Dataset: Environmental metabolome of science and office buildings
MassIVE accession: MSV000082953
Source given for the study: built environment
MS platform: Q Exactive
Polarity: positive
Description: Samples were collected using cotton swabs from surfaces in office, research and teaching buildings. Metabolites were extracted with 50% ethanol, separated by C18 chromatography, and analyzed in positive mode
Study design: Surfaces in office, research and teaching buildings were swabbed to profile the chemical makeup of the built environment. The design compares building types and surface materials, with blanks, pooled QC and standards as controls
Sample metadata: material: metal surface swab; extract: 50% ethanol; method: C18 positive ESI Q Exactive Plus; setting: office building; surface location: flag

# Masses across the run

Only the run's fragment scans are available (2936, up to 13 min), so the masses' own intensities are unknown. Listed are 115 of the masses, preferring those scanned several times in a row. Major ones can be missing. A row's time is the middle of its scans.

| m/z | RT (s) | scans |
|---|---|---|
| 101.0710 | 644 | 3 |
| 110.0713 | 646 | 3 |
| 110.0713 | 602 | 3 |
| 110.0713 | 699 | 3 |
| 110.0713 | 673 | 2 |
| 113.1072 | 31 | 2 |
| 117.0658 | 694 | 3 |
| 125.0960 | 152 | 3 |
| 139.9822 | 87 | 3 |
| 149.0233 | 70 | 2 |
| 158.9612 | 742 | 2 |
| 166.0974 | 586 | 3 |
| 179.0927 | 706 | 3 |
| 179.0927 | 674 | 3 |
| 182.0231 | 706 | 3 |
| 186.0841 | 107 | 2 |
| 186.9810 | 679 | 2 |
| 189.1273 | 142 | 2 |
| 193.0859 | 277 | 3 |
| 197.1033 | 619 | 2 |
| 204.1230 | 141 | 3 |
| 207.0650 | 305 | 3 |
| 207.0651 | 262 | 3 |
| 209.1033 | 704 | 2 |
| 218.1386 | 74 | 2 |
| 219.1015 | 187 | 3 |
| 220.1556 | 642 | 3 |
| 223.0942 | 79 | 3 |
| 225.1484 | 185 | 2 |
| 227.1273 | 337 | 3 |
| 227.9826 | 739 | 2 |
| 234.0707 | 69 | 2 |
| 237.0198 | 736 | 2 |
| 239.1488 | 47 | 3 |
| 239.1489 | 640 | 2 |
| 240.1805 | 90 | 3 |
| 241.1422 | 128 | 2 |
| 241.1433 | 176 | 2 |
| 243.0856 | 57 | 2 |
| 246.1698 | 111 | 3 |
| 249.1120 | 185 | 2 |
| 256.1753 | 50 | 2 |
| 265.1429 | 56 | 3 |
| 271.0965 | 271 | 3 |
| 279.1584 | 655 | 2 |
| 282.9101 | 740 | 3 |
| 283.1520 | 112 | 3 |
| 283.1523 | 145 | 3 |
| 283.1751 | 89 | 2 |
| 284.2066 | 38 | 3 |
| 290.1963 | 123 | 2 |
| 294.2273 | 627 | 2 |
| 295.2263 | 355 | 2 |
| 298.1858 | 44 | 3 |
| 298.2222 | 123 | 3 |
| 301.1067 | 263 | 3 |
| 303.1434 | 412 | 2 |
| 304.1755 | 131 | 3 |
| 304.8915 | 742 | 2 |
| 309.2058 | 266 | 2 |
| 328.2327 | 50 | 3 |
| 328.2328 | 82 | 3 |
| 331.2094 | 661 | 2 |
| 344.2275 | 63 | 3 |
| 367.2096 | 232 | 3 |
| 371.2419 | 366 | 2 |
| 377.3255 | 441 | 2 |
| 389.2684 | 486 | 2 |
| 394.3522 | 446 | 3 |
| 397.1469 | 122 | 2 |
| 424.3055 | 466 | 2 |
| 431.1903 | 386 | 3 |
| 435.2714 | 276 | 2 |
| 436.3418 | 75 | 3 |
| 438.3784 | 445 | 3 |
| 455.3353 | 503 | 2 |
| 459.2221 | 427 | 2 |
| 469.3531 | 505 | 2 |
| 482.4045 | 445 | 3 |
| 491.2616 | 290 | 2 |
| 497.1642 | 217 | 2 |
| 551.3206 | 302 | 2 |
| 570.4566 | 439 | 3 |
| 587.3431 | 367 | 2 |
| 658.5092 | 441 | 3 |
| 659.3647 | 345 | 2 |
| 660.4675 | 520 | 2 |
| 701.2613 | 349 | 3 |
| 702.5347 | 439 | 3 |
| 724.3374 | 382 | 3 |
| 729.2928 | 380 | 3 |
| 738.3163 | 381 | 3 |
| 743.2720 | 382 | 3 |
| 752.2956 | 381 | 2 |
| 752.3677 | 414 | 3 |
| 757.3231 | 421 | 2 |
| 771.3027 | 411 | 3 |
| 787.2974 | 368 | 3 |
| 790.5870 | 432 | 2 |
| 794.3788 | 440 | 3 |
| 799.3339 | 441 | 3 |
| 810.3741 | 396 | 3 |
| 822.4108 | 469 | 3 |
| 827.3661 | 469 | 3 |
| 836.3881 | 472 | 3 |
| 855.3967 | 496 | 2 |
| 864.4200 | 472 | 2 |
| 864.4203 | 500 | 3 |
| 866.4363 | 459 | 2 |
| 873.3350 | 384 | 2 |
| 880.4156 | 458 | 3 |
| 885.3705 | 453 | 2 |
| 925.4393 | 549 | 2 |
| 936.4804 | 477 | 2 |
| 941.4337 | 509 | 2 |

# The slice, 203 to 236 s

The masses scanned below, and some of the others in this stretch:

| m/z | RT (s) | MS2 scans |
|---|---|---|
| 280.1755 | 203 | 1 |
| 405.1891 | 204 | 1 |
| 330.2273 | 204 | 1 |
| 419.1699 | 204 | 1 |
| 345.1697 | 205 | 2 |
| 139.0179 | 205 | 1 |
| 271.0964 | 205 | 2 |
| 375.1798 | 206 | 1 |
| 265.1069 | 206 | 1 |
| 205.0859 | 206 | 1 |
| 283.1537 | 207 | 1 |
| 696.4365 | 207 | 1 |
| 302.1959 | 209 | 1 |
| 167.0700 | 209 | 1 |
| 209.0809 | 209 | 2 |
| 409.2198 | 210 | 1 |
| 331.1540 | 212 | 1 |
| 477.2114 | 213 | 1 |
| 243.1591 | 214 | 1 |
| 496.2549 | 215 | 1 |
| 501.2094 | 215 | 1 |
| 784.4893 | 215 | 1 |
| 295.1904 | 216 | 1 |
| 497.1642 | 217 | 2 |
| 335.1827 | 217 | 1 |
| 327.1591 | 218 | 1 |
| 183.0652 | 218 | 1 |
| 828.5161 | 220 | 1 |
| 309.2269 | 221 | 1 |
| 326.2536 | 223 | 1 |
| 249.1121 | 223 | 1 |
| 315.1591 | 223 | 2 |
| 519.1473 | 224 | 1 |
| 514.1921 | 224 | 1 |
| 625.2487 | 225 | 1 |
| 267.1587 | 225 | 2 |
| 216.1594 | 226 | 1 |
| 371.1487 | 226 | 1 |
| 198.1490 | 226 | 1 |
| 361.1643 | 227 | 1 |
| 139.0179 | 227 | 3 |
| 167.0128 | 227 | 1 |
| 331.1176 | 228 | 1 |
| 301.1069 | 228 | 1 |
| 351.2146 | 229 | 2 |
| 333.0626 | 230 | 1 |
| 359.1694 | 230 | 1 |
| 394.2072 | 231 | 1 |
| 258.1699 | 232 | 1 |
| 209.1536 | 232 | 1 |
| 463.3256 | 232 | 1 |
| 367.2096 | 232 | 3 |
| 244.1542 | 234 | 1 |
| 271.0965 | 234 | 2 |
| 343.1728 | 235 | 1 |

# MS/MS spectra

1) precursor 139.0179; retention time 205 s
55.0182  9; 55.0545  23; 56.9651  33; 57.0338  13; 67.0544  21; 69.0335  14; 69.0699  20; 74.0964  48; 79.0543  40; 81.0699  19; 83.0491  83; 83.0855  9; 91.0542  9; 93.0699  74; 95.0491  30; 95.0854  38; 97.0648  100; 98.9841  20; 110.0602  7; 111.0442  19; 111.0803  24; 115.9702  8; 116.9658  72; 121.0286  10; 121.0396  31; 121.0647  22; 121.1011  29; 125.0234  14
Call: Fragments with one fitting formula: 57.0338 C3H5O+, 55.0545 C4H7+.

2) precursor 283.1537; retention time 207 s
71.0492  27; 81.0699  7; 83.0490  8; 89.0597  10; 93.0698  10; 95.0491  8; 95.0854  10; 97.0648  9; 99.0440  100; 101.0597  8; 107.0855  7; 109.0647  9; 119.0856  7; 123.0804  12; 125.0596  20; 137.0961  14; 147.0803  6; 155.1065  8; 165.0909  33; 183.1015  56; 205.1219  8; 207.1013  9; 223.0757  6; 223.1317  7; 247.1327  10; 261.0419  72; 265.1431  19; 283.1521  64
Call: Ion C15H23O5+, likely [M+H]+ of C15H22O5; structure open. A better scan would help confirm this.
Peak assignments: 283.1521 = C15H23O5+ (precursor); 265.1431 = C15H21O4+ loss of H2O; 247.1327 = C15H19O3+ loss of 2 H2O; 207.1013 = C12H15O3+ loss of C3H8O2; 205.1219 = C13H17O2+ loss of C2H6O3; 183.1015 = C10H15O3+ loss of C5H8O2; 165.0909 = C10H13O2+ loss of C5H10O3; 155.1065 = C9H15O2+ loss of C6H8O3; 147.0803 = C10H11O+ loss of C5H12O4; 137.0961 = C9H13O+ loss of C6H10O4; 125.0596 = C7H9O2+ loss of C8H14O3; 123.0804 = C8H11O+ loss of C7H12O4; 119.0856 = C9H11+ loss of C6H12O5; 109.0647 = C7H9O+ loss of C8H14O4; 107.0855 = C8H11+ loss of C7H12O5; 101.0597 = C5H9O2+ loss of C10H14O3; 99.0440 = C5H7O2+ loss of C10H16O3; 97.0648 = C6H9O+ loss of C9H14O4; 95.0854 = C7H11+ loss of C8H12O5; 95.0491 = C6H7O+ loss of C9H16O4; 93.0698 = C7H9+ loss of C8H14O5; 89.0597 = C4H9O2+ loss of C11H14O3; 83.0490 = C5H7O+; 81.0699 = C6H9+; 71.0492 = C4H7O+

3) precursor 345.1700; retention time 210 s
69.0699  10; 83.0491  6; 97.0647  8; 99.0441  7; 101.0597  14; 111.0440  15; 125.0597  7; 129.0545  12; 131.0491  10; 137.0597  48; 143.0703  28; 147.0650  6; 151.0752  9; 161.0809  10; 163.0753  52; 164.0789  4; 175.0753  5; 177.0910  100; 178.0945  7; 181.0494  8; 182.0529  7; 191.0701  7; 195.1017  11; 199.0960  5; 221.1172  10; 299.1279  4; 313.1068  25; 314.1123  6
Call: Ion C20H25O5+, likely [M+H]+ of C20H24O5; structure open.
Peak assignments: 299.1279 = C18H19O4+ loss of C2H6O; 221.1172 = C13H17O3+ loss of C7H8O2; 199.0960 = C10H15O4+ loss of C10H10O; 195.1017 = C11H15O3+ loss of C9H10O2; 191.0701 = C11H11O3+ loss of C9H14O2; 181.0494 = C9H9O4+ loss of C11H16O; 177.0910 = C11H13O2+ loss of C9H12O3; 175.0753 = C11H11O2+ loss of C9H14O3; 163.0753 = C10H11O2+ loss of C10H14O3; 161.0809 = C7H13O4+ loss of C13H12O; 151.0752 = C9H11O2+ loss of C11H14O3; 147.0650 = C6H11O4+ loss of C14H14O; 143.0703 = C7H11O3+; 137.0597 = C8H9O2+; 131.0491 = C9H7O+; 129.0545 = C6H9O3+; 125.0597 = C7H9O2+; 111.0440 = C6H7O2+; 101.0597 = C5H9O2+; 99.0441 = C5H7O2+; 97.0647 = C6H9O+; 83.0491 = C5H7O+; 69.0699 = C5H9+

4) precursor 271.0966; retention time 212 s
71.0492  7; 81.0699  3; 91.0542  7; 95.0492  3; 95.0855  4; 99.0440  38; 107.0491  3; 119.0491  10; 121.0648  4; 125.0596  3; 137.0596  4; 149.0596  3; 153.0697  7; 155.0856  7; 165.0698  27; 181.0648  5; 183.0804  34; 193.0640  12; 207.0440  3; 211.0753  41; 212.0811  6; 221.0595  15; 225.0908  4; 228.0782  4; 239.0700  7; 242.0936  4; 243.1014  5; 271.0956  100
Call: Tentatively COc1cc(C=Cc2ccc(O)c(C=O)c2)ccc1O or a related isomer (C16H14O4, [M+H]+).
Ranked candidates for C16H14O4 [M+H]+: COc1cc(C=Cc2ccc(O)c(C=O)c2)ccc1O (12%); COc1cc(C=Cc2ccc(O)cc2)cc(C=O)c1O (in silico) (5%); none of these (83%)
Peak assignments: 271.0956 = C16H15O4+ (precursor); 243.1014 = C15H15O3+ loss of CO; 242.0936 = C15H14O3+•; 239.0700 = C15H11O3+ loss of CH4O; 228.0782 = C14H12O3+•; 225.0908 = C15H13O2+ loss of CH2O2; 221.0595 = C15H9O2+; 211.0753 = C14H11O2+ loss of C2H4O2; 193.0640 = C14H9O+ loss of C2H6O3; 183.0804 = C13H11O+ loss of C3H4O3; 181.0648 = C13H9O+ loss of C3H6O3; 165.0698 = C13H9+ loss of C3H6O4; 155.0856 = C12H11+ loss of C4H4O4; 153.0697 = C12H9+ loss of C4H6O4; 149.0596 = C9H9O2+ loss of C7H6O2; 137.0596 = C8H9O2+ loss of C8H6O2; 125.0596 = C7H9O2+ loss of C9H6O2; 121.0648 = C8H9O+ loss of C8H6O3; 119.0491 = C8H7O+ loss of C8H8O3; 107.0491 = C7H7O+ loss of C9H8O3; 99.0440 = C5H7O2+ loss of C11H8O2; 95.0492 = C6H7O+ loss of C10H8O3; 91.0542 = C7H7+ loss of C9H8O4; 81.0699 = C6H9+ loss of C10H6O4; 71.0492 = C4H7O+

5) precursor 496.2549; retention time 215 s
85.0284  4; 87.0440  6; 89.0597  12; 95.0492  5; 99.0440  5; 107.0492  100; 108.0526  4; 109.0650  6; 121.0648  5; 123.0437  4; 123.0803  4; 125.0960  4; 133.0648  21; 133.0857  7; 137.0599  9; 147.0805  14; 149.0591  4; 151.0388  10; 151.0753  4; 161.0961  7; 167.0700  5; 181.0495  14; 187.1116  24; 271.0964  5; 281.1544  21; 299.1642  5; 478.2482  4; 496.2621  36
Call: Ion C25H38NO9+, likely [M+NH4]+ of C25H34O9; structure open.
Ranked candidates for C25H34O9 [M+NH4]+: OCC1OC(OC(CCc2ccc(O)cc2)CC(O)CCc2ccc(O)cc2)C(O)C(O)C1O (52%); OCC1OC(OC(CCc2ccc(O)cc2)C(O)CCCc2ccc(O)cc2)C(O)C(O)C1O (6%); none of these (42%)
Peak assignments: 299.1642 = C19H23O3+ loss of C6H15NO6; 271.0964 = C16H15O4+; 187.1116 = C13H15O+; 181.0495 = C9H9O4+; 167.0700 = C9H11O3+; 161.0961 = C11H13O+; 151.0753 = C9H11O2+; 151.0388 = C8H7O3+; 149.0591 = C9H9O2+; 147.0805 = C10H11O+; 137.0599 = C8H9O2+; 133.0857 = C6H13O3+; 133.0648 = C9H9O+; 125.0960 = C8H13O+; 123.0803 = C8H11O+; 123.0437 = C7H7O2+; 121.0648 = C8H9O+; 109.0650 = C7H9O+; 107.0492 = C7H7O+; 99.0440 = C5H7O2+; 95.0492 = C6H7O+; 89.0597 = C4H9O2+; 87.0440 = C4H7O2+; 85.0284 = C4H5O2+

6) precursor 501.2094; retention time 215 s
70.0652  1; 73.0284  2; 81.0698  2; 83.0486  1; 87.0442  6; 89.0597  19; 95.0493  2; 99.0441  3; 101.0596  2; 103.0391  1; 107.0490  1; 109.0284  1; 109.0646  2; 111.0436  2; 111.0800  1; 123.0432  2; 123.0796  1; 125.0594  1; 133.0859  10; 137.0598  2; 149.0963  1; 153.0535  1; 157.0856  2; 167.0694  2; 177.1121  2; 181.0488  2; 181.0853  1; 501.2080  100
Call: Elutes with scan 5, and the two masses fit one molecule, C25H34O9, as [M+NH4]+ there and [M+Na]+ here. The ion is then C25H34NaO9+.
Peak assignments: 501.2080 = C25H34NaO9+ (precursor); 181.0853 = C10H13O3+; 181.0488 = C9H9O4+; 177.1121 = C8H17O4+; 167.0694 = C9H11O3+; 157.0856 = C8H13O3+; 149.0963 = C10H13O+; 137.0598 = C8H9O2+; 133.0859 = C6H13O3+; 125.0594 = C7H9O2+; 123.0796 = C8H11O+; 123.0432 = C7H7O2+; 111.0800 = C7H11O+; 111.0436 = C6H7O2+; 109.0646 = C7H9O+; 109.0284 = C6H5O2+; 107.0490 = C7H7O+; 103.0391 = C4H7O3+; 101.0596 = C5H9O2+; 99.0441 = C5H7O2+; 95.0493 = C6H7O+; 89.0597 = C4H9O2+; 87.0442 = C4H7O2+; 83.0486 = C5H7O+; 81.0698 = C6H9+; 73.0284 = C3H5O2+

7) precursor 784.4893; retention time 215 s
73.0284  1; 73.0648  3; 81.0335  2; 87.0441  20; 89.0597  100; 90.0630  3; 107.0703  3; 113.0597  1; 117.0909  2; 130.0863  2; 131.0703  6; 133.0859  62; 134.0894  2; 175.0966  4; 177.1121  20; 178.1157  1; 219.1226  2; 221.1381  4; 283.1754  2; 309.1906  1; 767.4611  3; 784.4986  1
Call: [M+NH4]+ of C34H70O18, probably HO-PEG17-OH, OCCOCCOCCOCCOCCOCCOCCOCCOCCOCCOCCOCCOCCOCCOCCOCCOCCO.
Ranked candidates for C34H70O18 [M+NH4]+: HO-PEG17-OH, OCCOCCOCCOCCOCCOCCOCCOCCOCCOCCOCCOCCOCCOCCOCCOCCOCCO (87%); none of these (13%)
Peak assignments: 784.4986 = C34H74NO18+ (precursor); 177.1121 = C8H17O4+; 133.0859 = C6H13O3+; 131.0703 = C6H11O3+; 89.0597 = C4H9O2+; 87.0441 = C4H7O2+

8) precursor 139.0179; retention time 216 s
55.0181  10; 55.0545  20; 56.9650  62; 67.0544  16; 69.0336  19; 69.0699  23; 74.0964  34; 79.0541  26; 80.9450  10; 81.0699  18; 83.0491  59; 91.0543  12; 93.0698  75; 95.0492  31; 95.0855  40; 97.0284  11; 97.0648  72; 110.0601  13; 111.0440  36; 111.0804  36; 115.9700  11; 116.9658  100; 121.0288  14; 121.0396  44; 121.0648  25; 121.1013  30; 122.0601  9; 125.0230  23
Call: Not annotated.

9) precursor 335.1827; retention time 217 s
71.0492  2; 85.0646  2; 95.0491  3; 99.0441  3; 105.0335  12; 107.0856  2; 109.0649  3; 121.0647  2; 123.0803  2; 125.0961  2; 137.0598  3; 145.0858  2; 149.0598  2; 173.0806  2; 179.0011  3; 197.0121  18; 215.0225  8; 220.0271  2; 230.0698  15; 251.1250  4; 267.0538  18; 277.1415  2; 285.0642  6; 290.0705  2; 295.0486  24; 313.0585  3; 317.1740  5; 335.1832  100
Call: Ion C17H28NaO5+, likely [M+Na]+ of C17H28O5; structure open.

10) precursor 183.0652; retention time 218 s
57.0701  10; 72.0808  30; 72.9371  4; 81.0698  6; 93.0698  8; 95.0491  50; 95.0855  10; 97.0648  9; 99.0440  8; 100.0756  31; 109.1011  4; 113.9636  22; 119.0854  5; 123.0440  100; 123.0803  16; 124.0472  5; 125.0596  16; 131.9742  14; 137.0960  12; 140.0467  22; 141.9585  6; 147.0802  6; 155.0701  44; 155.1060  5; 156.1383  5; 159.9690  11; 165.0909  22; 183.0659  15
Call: Tentatively Syringaldehyde, COc1cc(C=O)cc(OC)c1O or a related isomer (C9H10O4, [M+H]+).
Ranked candidates for C9H10O4 [M+H]+: Syringaldehyde, COc1cc(C=O)cc(OC)c1O (35%); none of these (65%)
Peak assignments: 183.0659 = C9H11O4+ (precursor); 155.0701 = C8H11O3+ loss of CO; 140.0467 = C7H8O3+•; 125.0596 = C7H9O2+ loss of C2H2O2; 123.0440 = C7H7O2+ loss of C2H4O2; 99.0440 = C5H7O2+ loss of C4H4O2; 97.0648 = C6H9O+ loss of C3H2O3; 95.0855 = C7H11+ loss of C2O4; 95.0491 = C6H7O+ loss of C3H4O3; 93.0698 = C7H9+ loss of C2H2O4; 81.0698 = C6H9+ loss of C3H2O4

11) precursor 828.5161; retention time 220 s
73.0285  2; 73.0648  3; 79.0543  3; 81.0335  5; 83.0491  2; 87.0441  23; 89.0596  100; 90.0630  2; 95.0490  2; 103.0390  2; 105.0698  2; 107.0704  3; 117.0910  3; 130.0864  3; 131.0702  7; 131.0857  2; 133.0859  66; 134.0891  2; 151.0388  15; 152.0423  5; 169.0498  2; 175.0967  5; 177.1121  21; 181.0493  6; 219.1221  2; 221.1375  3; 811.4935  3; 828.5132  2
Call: [M+NH4]+ of C36H74O19; best candidate, uncertain: OCCOCCOCCOCCOCCOCCOCCOCCOCCOCCOCCOCCOCCOCCOCCOCCOCCOCCO. Class: Organooxygen compounds.
Ranked candidates for C36H74O19 [M+NH4]+: OCCOCCOCCOCCOCCOCCOCCOCCOCCOCCOCCOCCOCCOCCOCCOCCOCCOCCO (69%); none of these (31%)
Peak assignments: 828.5132 = C36H78NO19+ (precursor); 181.0493 = C9H9O4+; 177.1121 = C8H17O4+; 175.0967 = C8H15O4+; 151.0388 = C8H7O3+; 133.0859 = C6H13O3+; 131.0702 = C6H11O3+; 89.0596 = C4H9O2+; 87.0441 = C4H7O2+; 81.0335 = C5H5O+

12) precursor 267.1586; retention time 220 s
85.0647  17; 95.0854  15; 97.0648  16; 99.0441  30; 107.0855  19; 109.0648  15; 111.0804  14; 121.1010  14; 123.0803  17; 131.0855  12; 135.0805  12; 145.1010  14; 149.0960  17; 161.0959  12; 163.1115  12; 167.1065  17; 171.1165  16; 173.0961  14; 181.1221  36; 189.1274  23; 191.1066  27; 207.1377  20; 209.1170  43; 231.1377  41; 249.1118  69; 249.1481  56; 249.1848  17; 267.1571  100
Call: Precursor loses H2O to 249.1481, 2 H2O to 231.1377, C2H4O2 to 207.1377, C6H10O4 to 121.1010. Fragments with one fitting formula: 163.1115 C11H15O+, 149.0960 C10H13O+, 145.1010 C11H13+, 135.0805 C9H11O+, 131.0855 C10H11+, 123.0803 C8H11O+, 121.1010 C9H13+, 111.0804 C7H11O+, 109.0648 C7H9O+, 107.0855 C8H11+, 99.0441 C5H7O2+, 97.0648 C6H9O+, 95.0854 C7H11+, 85.0647 C5H9O+.

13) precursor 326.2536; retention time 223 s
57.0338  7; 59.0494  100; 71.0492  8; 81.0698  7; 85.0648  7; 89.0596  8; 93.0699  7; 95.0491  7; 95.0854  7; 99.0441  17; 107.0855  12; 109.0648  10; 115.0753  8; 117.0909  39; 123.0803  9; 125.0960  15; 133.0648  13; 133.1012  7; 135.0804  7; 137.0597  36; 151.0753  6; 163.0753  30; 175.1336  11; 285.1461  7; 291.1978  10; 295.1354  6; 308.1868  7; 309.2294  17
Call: Likely PPG (5), CC(O)COC(C)COC(C)COC(C)COC(C)CO or a close isomer (C15H32O6, [M+NH4]+).
Ranked candidates for C15H32O6 [M+NH4]+: PPG (5), CC(O)COC(C)COC(C)COC(C)COC(C)CO (27%); OCCCOCCCOCCCOCCCOCCCO (15%); none of these (58%)
Peak assignments: 175.1336 = C9H19O3+; 151.0753 = C9H11O2+; 137.0597 = C8H9O2+; 135.0804 = C9H11O+; 133.1012 = C10H13+; 133.0648 = C9H9O+; 125.0960 = C8H13O+; 123.0803 = C8H11O+; 117.0909 = C6H13O2+; 115.0753 = C6H11O2+; 109.0648 = C7H9O+; 107.0855 = C8H11+; 99.0441 = C5H7O2+; 95.0854 = C7H11+; 95.0491 = C6H7O+; 93.0699 = C7H9+; 89.0596 = C4H9O2+; 85.0648 = C5H9O+; 81.0698 = C6H9+; 71.0492 = C4H7O+; 59.0494 = C3H7O+; 57.0338 = C3H5O+

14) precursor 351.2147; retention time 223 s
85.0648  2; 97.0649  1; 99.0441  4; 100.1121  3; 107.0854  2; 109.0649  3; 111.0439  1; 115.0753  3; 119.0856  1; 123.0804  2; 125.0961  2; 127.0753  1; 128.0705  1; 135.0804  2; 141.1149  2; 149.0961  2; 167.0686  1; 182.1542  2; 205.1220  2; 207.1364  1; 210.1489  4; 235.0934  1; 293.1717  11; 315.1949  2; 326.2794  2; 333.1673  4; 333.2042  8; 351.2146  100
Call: Ion C18H32NaO5+, likely [M+Na]+ of C18H32O5; structure open. A better scan would help confirm this.
Peak assignments: 351.2146 = C18H32NaO5+ (precursor); 333.2042 = C18H30NaO4+ loss of H2O; 293.1717 = C15H26NaO4+ loss of C3H6O; 235.0934 = C11H16NaO4+ loss of C7H16O; 207.1364 = C11H20NaO2+ loss of C7H12O3; 167.0686 = C7H12NaO3+ loss of C11H20O2; 149.0961 = C10H13O+; 135.0804 = C9H11O+; 127.0753 = C7H11O2+; 125.0961 = C8H13O+; 123.0804 = C8H11O+; 119.0856 = C9H11+; 115.0753 = C6H11O2+; 111.0439 = C6H7O2+; 109.0649 = C7H9O+; 107.0854 = C8H11+; 99.0441 = C5H7O2+; 97.0649 = C6H9O+; 85.0648 = C5H9O+

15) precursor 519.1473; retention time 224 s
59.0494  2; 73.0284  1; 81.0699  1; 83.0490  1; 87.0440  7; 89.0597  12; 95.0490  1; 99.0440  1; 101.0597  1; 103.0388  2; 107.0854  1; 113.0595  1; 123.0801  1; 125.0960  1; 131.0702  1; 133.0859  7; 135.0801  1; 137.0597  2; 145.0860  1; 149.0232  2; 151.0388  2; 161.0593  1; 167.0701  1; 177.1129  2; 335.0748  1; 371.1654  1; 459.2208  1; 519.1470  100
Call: Ion C23H28NaO12+, likely [M+Na]+ of C23H28O12; structure open.
Peak assignments: 519.1470 = C23H28NaO12+ (precursor); 335.0748 = C16H15O8+ loss of C7H13NaO4; 177.1129 = C8H17O4+; 167.0701 = C9H11O3+; 161.0593 = C10H9O2+; 151.0388 = C8H7O3+; 149.0232 = C8H5O3+; 145.0860 = C7H13O3+; 137.0597 = C8H9O2+; 135.0801 = C9H11O+; 133.0859 = C6H13O3+; 131.0702 = C6H11O3+; 125.0960 = C8H13O+; 123.0801 = C8H11O+; 113.0595 = C6H9O2+; 107.0854 = C8H11+; 103.0388 = C4H7O3+; 101.0597 = C5H9O2+; 99.0440 = C5H7O2+; 95.0490 = C6H7O+; 89.0597 = C4H9O2+; 87.0440 = C4H7O2+; 83.0490 = C5H7O+; 81.0699 = C6H9+; 73.0284 = C3H5O2+; 59.0494 = C3H7O+

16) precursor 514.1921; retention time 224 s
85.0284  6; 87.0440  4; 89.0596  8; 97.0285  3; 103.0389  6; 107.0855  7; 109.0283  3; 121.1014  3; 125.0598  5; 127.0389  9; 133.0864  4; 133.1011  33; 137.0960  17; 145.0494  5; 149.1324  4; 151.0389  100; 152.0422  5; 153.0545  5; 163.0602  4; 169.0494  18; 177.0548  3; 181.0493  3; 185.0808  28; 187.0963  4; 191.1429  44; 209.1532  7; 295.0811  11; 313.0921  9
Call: Appears at about the same time as scan 15, and together they fit one molecule, C23H28O12, as [M+Na]+ there and [M+NH4]+ here. Tentatively COc1cc(C(=O)OCC2OC(Oc3cc(OC)c(OC)c(OC)c3)C(O)C(O)C2O)ccc1O or a related isomer (C23H28O12, [M+NH4]+).
Ranked candidates for C23H28O12 [M+NH4]+: COc1cc(C(=O)OCC2OC(Oc3cc(OC)c(OC)c(OC)c3)C(O)C(O)C2O)ccc1O (11%); none of these (89%)
Peak assignments: 313.0921 = C14H17O8+; 295.0811 = C14H15O7+; 209.1532 = C13H21O2+; 191.1429 = C13H19O+; 187.0963 = C9H15O4+; 185.0808 = C9H13O4+; 169.0494 = C8H9O4+; 163.0602 = C6H11O5+; 153.0545 = C8H9O3+; 151.0389 = C8H7O3+; 149.1324 = C11H17+; 145.0494 = C6H9O4+; 137.0960 = C9H13O+; 133.1011 = C10H13+; 133.0864 = C6H13O3+; 127.0389 = C6H7O3+; 125.0598 = C7H9O2+; 107.0855 = C8H11+; 103.0389 = C4H7O3+; 89.0596 = C4H9O2+; 85.0284 = C4H5O2+

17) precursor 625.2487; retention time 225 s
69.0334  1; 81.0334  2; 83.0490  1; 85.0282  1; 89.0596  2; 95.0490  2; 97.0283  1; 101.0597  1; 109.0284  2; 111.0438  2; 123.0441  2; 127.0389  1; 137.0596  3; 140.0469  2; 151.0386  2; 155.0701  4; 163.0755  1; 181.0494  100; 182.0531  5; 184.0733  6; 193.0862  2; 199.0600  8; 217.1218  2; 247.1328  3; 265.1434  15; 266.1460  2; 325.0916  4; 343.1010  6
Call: Tentatively COc1cc(C(=O)OCC2OC(OC3CC4(C)COC(C)(C3)C4(O)C=CC(C)=CC(=O)O)C(O)C(O)C2O)cc(OC)c1O or a related isomer (C30H40O14, [M+H]+).
Peak assignments: 343.1010 = C15H19O9+; 265.1434 = C15H21O4+; 199.0600 = C9H11O5+; 181.0494 = C9H9O4+; 155.0701 = C8H11O3+

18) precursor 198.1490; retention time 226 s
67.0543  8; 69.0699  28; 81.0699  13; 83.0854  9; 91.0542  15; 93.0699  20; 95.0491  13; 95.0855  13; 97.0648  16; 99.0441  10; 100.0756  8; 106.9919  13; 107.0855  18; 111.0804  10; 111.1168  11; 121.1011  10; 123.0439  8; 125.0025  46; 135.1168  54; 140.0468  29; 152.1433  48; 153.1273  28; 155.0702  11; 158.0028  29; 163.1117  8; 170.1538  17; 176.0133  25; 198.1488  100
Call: Best ion formula, uncertain: C11H20NO2+.
Peak assignments: 198.1488 = C11H20NO2+ (precursor); 170.1538 = C10H20NO+ loss of CO; 163.1117 = C11H15O+ loss of H2O + NH3; 153.1273 = C10H17O+ loss of CH3NO; 152.1433 = C10H18N+ loss of CH2O2; 135.1168 = C10H15+ loss of CH5NO2; 121.1011 = C9H13+ loss of C2H7NO2; 111.1168 = C8H15+ loss of C3H5NO2; 111.0804 = C7H11O+ loss of C4H9NO; 107.0855 = C8H11+ loss of C3H9NO2; 100.0756 = C5H10NO+ loss of C6H10O; 99.0441 = C5H7O2+ loss of C6H13N; 97.0648 = C6H9O+ loss of C5H11NO; 95.0855 = C7H11+ loss of C4H9NO2; 95.0491 = C6H7O+ loss of C5H13NO; 93.0699 = C7H9+ loss of C4H11NO2; 91.0542 = C7H7+; 83.0854 = C6H11+ loss of C5H9NO2; 81.0699 = C6H9+ loss of C5H11NO2; 69.0699 = C5H9+ loss of C6H11NO2; 67.0543 = C5H7+ loss of C6H13NO2

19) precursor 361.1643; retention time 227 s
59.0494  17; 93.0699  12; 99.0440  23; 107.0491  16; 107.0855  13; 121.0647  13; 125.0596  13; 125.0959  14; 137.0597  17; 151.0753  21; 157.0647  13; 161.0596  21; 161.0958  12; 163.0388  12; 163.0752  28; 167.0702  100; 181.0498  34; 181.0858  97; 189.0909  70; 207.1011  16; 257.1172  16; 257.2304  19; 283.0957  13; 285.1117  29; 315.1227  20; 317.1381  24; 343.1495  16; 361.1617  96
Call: The ion at 181.0858 would be the monomer if this is a proton-bound dimer. Precursor loses C2H6O to 315.1227. Candidate ion formulas, none certain: C20H25O6+ 0.84. Under C20H25O6+: peaks explained: 317.1381 C18H21O5+, 315.1227 C18H19O5+, 285.1117 C17H17O4+, 283.0957 C17H15O4+, 257.1172 C16H17O3+, 207.1011 C12H15O3+, 189.0909 C12H13O2+, 181.0858 C10H13O3+, 181.0498 C9H9O4+, 167.0702 C9H11O3+, 163.0752 C10H11O2+, 163.0388 C9H7O3+, 161.0958 C11H13O+, 161.0596 C10H9O2+, 157.0647 C11H9O+, 151.0753 C9H11O2+, 137.0597 C8H9O2+, 125.0959 C8H13O+, 125.0596 C7H9O2+, 121.0647 C8H9O+, 107.0855 C8H11+, 107.0491 C7H7O+, 99.0440 C5H7O2+, 93.0699 C7H9+, 59.0494 C3H7O+.

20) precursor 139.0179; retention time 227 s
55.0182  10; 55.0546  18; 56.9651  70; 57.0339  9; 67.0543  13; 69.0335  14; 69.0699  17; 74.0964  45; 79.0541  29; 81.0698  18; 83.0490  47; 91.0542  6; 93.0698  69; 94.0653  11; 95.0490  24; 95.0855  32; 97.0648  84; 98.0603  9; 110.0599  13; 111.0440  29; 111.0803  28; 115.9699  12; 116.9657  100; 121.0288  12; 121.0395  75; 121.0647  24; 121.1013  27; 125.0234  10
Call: Fragments with one fitting formula: 57.0339 C3H5O+, 55.0546 C4H7+.

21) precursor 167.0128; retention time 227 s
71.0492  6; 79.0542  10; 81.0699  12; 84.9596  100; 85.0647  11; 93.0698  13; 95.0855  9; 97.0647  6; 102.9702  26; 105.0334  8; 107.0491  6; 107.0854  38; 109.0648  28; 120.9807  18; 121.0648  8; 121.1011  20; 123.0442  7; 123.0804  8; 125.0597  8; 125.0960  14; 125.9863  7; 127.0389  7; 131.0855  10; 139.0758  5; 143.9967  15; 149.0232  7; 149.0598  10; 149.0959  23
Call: Likely inorganic or metal-containing ion. A better scan would help confirm this.

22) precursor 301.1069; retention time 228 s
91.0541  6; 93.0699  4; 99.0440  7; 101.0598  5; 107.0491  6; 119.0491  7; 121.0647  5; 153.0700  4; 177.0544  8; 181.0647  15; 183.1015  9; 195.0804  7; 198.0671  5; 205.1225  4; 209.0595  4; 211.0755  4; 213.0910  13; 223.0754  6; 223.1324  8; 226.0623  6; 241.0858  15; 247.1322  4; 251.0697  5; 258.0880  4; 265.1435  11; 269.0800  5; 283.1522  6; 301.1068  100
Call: Ion C17H17O5+, likely [M+H]+ of C17H16O5; structure open.
Ranked candidates for C17H16O5 [M+H]+: COc1cc(C=Cc2cc(C=O)c(O)c(OC)c2)ccc1O (23%); COc1cc(C=Cc2cc(C=O)cc(OC)c2O)ccc1O (in silico) (3%); none of these (74%)
Peak assignments: 301.1068 = C17H17O5+ (precursor); 269.0800 = C16H13O4+ loss of CH4O; 258.0880 = C15H14O4+•; 251.0697 = C16H11O3+; 241.0858 = C15H13O3+ loss of C2H4O2; 226.0623 = C14H10O3+•; 223.0754 = C15H11O2+ loss of C2H6O3; 213.0910 = C14H13O2+ loss of C3H4O3; 211.0755 = C14H11O2+ loss of C3H6O3; 209.0595 = C14H9O2+ loss of C3H8O3; 198.0671 = C13H10O2+•; 195.0804 = C14H11O+ loss of C3H6O4; 181.0647 = C13H9O+ loss of C4H8O4; 177.0544 = C10H9O3+ loss of C7H8O2; 153.0700 = C12H9+ loss of C5H8O5; 121.0647 = C8H9O+ loss of C9H8O4; 119.0491 = C8H7O+ loss of C9H10O4; 107.0491 = C7H7O+ loss of C10H10O4; 101.0598 = C5H9O2+; 99.0440 = C5H7O2+; 93.0699 = C7H9+; 91.0541 = C7H7+

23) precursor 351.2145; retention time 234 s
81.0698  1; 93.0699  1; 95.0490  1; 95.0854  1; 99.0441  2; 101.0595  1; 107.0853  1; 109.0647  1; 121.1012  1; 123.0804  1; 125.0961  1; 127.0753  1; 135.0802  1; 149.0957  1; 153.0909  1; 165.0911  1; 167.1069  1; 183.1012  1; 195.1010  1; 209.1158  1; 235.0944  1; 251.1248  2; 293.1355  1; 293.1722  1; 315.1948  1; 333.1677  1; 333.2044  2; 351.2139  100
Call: Ion C18H32NaO5+, likely [M+Na]+ of C18H32O5; structure open. A better scan would help confirm this.
Peak assignments: 351.2139 = C18H32NaO5+ (precursor); 333.2044 = C18H30NaO4+ loss of H2O; 293.1722 = C15H26NaO4+ loss of C3H6O; 293.1355 = C14H22NaO5+ loss of C4H10; 251.1248 = C12H20NaO4+ loss of C6H12O; 235.0944 = C11H16NaO4+ loss of C7H16O; 195.1010 = C11H15O3+; 183.1012 = C10H15O3+ loss of C8H17NaO2; 167.1069 = C10H15O2+ loss of C8H17NaO3; 165.0911 = C10H13O2+; 153.0909 = C9H13O2+ loss of C9H19NaO3; 149.0957 = C10H13O+; 135.0802 = C9H11O+; 127.0753 = C7H11O2+; 125.0961 = C8H13O+; 123.0804 = C8H11O+; 121.1012 = C9H13+; 109.0647 = C7H9O+; 107.0853 = C8H11+; 101.0595 = C5H9O2+; 99.0441 = C5H7O2+; 95.0854 = C7H11+; 95.0490 = C6H7O+; 93.0699 = C7H9+; 81.0698 = C6H9+

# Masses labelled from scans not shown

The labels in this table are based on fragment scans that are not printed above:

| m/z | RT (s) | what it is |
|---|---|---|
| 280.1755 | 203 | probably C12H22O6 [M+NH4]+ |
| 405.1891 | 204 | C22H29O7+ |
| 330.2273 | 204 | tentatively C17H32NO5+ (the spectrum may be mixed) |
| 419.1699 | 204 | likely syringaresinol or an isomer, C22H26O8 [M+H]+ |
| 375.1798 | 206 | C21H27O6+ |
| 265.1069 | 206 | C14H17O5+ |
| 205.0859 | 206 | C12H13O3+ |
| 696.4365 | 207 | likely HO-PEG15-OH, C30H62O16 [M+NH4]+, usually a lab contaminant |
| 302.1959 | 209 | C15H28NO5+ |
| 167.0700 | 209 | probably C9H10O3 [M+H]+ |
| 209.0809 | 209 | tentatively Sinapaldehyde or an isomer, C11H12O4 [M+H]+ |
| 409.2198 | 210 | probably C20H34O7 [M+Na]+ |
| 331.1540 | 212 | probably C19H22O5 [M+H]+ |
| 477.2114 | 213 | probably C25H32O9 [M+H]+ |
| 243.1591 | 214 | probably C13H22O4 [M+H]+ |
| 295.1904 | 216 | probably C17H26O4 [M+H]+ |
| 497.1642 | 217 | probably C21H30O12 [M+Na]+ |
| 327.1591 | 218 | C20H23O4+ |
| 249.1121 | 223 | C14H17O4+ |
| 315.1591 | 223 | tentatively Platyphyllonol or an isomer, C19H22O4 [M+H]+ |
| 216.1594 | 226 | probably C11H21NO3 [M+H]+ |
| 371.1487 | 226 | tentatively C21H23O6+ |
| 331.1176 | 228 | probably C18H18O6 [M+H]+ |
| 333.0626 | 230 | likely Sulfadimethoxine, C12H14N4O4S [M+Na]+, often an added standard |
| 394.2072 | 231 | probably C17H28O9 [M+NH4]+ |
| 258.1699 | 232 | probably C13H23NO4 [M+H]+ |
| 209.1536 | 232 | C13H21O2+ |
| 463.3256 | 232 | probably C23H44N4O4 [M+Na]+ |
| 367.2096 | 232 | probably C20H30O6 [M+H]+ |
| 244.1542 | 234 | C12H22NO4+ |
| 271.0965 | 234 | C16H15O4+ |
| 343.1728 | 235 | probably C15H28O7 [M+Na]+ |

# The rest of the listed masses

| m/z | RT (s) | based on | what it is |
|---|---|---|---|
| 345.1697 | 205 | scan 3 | probably C20H24O5 [M+H]+ |
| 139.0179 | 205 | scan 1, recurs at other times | not assigned (perhaps background, or a peak's tail) |
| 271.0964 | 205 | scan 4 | tentatively COc1cc(C=Cc2ccc(O)c(C=O)c2)ccc1O or an isomer, C16H14O4 [M+H]+ |
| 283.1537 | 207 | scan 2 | probably C15H22O5 [M+H]+ |
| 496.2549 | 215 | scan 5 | probably C25H34O9 [M+NH4]+ |
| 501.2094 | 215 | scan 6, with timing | probably [M+Na]+ of the molecule that gives 496.2549 (C25H34O9) |
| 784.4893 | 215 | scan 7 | likely HO-PEG17-OH, C34H70O18 [M+NH4]+, usually a lab contaminant |
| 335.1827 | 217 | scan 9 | probably C17H28O5 [M+Na]+ |
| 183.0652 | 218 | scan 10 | tentatively Syringaldehyde or an isomer, C9H10O4 [M+H]+ |
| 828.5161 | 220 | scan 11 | tentatively OCCOCCOCCOCCOCCOCCOCCOCCOCCOCCOCCOCCOCCOCCOCCOCCOCCOCCO, C36H74O19 [M+NH4]+, usually a lab contaminant |
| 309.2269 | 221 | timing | probably [M+H]+ of the molecule that gives 326.2536 (likely PPG (5) or an isomer), usually a lab contaminant |
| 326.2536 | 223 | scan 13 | likely PPG (5) or an isomer, C15H32O6 [M+NH4]+, usually a lab contaminant |
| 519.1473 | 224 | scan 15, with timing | probably [M+Na]+ of the molecule that gives 514.1921 (C23H28O12) |
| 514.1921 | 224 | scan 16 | tentatively COc1cc(C(=O)OCC2OC(Oc3cc(OC)c(OC)c(OC)c3)C(O)C(O)C2O)ccc1O or an isomer, C23H28O12 [M+NH4]+ |
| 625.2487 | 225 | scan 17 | tentatively COc1cc(C(=O)OCC2OC(OC3CC4(C)COC(C)(C3)C4(O)C=CC(C)=CC(=O)O)C(O)C(O)C2O)cc(OC)c1O or an isomer, C30H40O14 [M+H]+ |
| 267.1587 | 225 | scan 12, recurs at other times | not assigned (perhaps background, or a peak's tail) |
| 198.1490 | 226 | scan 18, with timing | probably [M+H-H2O]+ of the molecule that gives 216.1594 (C11H21NO3) |
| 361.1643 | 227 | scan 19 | not assigned |
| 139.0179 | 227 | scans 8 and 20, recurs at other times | not assigned (perhaps background, or a peak's tail) |
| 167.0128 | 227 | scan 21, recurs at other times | probably an inorganic or metal-containing ion (perhaps background, or a peak's tail) |
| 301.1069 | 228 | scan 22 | probably C17H16O5 [M+H]+ |
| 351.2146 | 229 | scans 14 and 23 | probably C18H32O5 [M+Na]+ |
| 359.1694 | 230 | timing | probably [M+H-H2O]+ of the molecule that gives 394.2072 (C17H28O9) |

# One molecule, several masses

- At 215 s, 2 masses probably come from one molecule, C25H34O9: 496.2549 [M+NH4]+ and 501.2094 [M+Na]+.
- At 223 s, 2 masses probably come from one molecule, likely PPG (5) or an isomer (C15H32O6), usually a lab contaminant: 326.2536 [M+NH4]+ and 309.2269 [M+H]+.
- At 224 s, 2 masses probably come from one molecule, tentatively COc1cc(C(=O)OCC2OC(Oc3cc(OC)c(OC)c(OC)c3)C(O)C(O)C2O)ccc1O or an isomer (C23H28O12): 514.1921 [M+NH4]+ and 519.1473 [M+Na]+.
- At 226 s, 2 masses probably come from one molecule, C11H21NO3: 216.1594 [M+H]+ and 198.1490 [M+H-H2O]+.
- At 231 s, 2 masses probably come from one molecule, C17H28O9: 394.2072 [M+NH4]+ and 359.1694 [M+H-H2O]+.